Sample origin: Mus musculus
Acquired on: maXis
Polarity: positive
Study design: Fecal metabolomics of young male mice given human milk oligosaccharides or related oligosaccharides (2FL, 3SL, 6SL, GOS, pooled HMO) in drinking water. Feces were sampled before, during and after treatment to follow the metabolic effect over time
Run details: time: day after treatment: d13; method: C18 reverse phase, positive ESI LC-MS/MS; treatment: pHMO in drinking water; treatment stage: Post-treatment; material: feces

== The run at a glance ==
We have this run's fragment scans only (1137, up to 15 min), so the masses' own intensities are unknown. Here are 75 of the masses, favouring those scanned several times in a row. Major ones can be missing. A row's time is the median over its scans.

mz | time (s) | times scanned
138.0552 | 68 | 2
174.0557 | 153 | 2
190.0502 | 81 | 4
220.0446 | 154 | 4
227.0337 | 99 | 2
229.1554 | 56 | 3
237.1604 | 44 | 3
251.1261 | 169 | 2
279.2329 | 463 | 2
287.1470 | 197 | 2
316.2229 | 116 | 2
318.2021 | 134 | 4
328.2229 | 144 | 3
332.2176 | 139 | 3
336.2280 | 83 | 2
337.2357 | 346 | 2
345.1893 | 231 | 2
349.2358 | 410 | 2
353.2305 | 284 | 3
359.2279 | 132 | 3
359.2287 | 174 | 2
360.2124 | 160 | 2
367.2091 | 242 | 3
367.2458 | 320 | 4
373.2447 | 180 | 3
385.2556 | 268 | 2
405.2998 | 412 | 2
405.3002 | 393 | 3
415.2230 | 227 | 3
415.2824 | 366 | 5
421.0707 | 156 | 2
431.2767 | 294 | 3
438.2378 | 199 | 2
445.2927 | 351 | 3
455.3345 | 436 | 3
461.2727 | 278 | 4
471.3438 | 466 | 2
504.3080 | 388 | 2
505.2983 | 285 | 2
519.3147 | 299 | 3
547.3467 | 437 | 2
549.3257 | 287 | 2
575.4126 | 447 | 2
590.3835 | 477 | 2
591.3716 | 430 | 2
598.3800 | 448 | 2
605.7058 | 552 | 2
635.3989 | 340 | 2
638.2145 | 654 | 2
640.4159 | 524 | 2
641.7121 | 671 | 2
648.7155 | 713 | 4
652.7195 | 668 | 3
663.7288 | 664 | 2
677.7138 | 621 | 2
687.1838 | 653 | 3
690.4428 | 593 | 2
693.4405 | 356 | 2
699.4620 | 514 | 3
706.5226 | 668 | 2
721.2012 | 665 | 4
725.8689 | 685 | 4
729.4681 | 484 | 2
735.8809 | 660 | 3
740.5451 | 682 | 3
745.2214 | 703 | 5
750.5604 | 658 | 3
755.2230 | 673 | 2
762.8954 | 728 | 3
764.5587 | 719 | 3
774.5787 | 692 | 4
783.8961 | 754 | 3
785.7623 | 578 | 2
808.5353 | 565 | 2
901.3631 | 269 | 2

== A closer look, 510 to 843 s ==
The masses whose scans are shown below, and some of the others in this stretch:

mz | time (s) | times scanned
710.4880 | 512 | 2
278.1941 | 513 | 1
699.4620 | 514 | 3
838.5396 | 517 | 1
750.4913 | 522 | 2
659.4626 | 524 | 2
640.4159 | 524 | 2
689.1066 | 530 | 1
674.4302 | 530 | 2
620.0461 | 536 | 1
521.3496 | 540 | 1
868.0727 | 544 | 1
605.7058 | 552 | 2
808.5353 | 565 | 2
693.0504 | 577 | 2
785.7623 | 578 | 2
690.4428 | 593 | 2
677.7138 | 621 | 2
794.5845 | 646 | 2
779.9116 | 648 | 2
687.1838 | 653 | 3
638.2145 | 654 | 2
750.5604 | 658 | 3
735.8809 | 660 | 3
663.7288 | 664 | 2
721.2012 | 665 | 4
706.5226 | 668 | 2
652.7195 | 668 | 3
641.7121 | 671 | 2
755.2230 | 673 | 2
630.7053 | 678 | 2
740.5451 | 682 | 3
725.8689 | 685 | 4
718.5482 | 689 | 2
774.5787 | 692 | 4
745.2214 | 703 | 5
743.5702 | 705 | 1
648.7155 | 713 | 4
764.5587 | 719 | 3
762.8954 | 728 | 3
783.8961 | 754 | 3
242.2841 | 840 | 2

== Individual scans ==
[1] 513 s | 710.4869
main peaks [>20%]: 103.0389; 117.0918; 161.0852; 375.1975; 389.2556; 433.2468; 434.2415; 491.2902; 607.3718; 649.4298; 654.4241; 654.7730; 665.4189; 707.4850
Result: Precursor loses C4H8 to 654.4241. Fragments with one fitting formula: 117.0918 C6H13O2+, 103.0389 C4H7O3+. No formula scored well. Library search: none.

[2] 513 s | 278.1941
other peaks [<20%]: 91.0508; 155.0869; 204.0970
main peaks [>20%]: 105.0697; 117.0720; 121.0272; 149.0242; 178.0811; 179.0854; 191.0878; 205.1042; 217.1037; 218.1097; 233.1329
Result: Fragments with one fitting formula: 105.0697 C8H9+. No formula scored well. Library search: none.

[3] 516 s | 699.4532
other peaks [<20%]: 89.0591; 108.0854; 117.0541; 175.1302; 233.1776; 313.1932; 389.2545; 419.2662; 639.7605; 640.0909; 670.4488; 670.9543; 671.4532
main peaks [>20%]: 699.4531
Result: Fragments with one fitting formula: 117.0541 C5H9O3+, 89.0591 C4H9O2+. Often a marker: 89.0591 (polyethylene glycol unit); isomers are possible. No formula scored well. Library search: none.

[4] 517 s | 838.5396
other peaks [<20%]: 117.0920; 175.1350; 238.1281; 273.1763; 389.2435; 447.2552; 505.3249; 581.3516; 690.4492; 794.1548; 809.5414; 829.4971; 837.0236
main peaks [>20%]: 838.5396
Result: A weak lead: PE 44:11, C49H76NO8P, [M+H]+.
Assigned peaks: 838.5396 C49H77NO8P+ (precursor); 389.2435 C20H38O5P+; 117.0920 C6H13O2+

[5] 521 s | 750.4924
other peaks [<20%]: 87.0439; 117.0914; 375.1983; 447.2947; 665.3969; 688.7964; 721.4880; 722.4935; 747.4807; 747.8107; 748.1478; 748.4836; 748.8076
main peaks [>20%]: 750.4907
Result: Precursor loses CO to 722.4935. Fragments with one fitting formula: 87.0439 C4H7O2+. No formula scored well. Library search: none.

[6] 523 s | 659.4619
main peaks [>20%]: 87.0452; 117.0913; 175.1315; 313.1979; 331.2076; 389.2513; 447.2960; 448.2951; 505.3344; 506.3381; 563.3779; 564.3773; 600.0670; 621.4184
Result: Fragments with one fitting formula: 87.0452 C4H7O2+. No formula scored well. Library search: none.

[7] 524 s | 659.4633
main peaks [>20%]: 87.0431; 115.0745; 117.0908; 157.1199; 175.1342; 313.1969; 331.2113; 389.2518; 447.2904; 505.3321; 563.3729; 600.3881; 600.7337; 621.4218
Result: Precursor loses C3H9N to 600.3881. Fragments with one fitting formula: 87.0431 C4H7O2+. No formula scored well. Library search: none.

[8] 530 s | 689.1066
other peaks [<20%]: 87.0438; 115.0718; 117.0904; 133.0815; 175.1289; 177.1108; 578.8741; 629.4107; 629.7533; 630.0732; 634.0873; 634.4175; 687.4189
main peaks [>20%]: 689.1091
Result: Fragments with one fitting formula: 87.0438 C4H7O2+. No formula scored well. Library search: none.

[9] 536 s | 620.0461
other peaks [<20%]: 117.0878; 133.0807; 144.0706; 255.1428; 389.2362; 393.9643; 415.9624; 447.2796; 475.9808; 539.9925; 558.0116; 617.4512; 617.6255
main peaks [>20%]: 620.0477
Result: Tentative composition C25H19BrN9O4S+.

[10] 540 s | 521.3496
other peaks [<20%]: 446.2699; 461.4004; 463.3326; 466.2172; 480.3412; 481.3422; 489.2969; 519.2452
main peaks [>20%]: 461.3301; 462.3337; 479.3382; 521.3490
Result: Precursor loses C2H2O to 479.3382, C2H4O2 to 461.3301. No formula scored well. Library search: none.

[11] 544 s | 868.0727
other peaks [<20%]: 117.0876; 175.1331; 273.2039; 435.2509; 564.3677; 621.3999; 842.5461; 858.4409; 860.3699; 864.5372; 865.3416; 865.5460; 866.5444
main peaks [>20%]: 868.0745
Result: No formula scored well. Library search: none.

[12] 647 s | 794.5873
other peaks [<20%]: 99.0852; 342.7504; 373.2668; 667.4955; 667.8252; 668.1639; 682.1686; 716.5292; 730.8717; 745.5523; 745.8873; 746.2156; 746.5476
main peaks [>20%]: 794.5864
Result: No formula scored well. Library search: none.

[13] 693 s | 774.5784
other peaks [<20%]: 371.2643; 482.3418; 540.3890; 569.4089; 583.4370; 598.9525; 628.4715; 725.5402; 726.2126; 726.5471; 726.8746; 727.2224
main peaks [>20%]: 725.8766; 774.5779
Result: No formula scored well. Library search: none.

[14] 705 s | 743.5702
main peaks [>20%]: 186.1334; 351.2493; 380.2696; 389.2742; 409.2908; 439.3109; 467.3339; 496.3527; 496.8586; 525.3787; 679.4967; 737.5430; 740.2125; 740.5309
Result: Ranked ion formulas (unconfirmed): C41H80N2O7P+ 0.09. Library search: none.

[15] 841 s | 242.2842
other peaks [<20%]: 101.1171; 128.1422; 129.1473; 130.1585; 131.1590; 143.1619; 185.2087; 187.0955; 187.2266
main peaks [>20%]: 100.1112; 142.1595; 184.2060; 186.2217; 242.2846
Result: Likely Tetrabutylammonium, CCCC[N+](CCCC)(CCCC)CCCC (C16H36N, [M]+).
Assigned peaks: 242.2846 C16H36N+ (precursor); 186.2217 C12H28N+ (C4H8 lost); 184.2060 C12H26N+ (C4H10 lost); 142.1595 C9H20N+; 130.1585 C8H20N+; 128.1422 C8H18N+; 100.1112 C6H14N+
Candidates for C16H36N [M]+, with the chance of each: Tetrabutylammonium, CCCC[N+](CCCC)(CCCC)CCCC 81%; none of these 19%

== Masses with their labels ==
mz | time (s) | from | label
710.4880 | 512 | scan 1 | not assigned
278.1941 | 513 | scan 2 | not assigned
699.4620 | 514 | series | probably an ethoxylated polymer, in a series with steps of C2H4O
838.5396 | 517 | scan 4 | tentatively PE 44:11, C49H76NO8P [M+H]+
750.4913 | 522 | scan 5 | not assigned
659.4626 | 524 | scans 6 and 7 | not assigned
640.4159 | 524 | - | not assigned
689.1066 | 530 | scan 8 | not assigned
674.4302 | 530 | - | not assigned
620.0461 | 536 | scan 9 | tentatively C25H19BrN9O4S+
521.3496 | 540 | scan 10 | not assigned
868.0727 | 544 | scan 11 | not assigned
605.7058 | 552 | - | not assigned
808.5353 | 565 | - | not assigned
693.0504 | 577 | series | probably an ethoxylated polymer, in a series with steps of C2H4O
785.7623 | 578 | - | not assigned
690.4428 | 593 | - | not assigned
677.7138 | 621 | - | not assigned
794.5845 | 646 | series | probably an ethoxylated polymer, in a series with steps of C2H4O
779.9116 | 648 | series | probably an ethoxylated polymer, in a series with steps of C2H4O
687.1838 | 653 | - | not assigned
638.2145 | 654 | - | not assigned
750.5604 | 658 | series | probably an ethoxylated polymer, in a series with steps of C2H4O
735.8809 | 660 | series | probably an ethoxylated polymer, in a series with steps of C2H4O
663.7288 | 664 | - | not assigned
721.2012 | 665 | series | probably an ethoxylated polymer, in a series with steps of C2H4O
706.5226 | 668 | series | probably an ethoxylated polymer, in a series with steps of C2H4O
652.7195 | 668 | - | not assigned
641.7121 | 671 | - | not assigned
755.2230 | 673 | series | probably an ethoxylated polymer, in a series with steps of C2H4O
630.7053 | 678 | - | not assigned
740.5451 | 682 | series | probably an ethoxylated polymer, in a series with steps of C2H4O
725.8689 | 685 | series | probably an ethoxylated polymer, in a series with steps of C2H4O
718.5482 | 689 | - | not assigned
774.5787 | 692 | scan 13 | not assigned
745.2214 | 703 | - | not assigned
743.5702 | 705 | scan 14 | not assigned
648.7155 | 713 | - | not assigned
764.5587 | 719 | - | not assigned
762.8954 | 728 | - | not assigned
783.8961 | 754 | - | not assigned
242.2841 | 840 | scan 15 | likely Tetrabutylammonium, C16H36N [M]+, usually a lab contaminant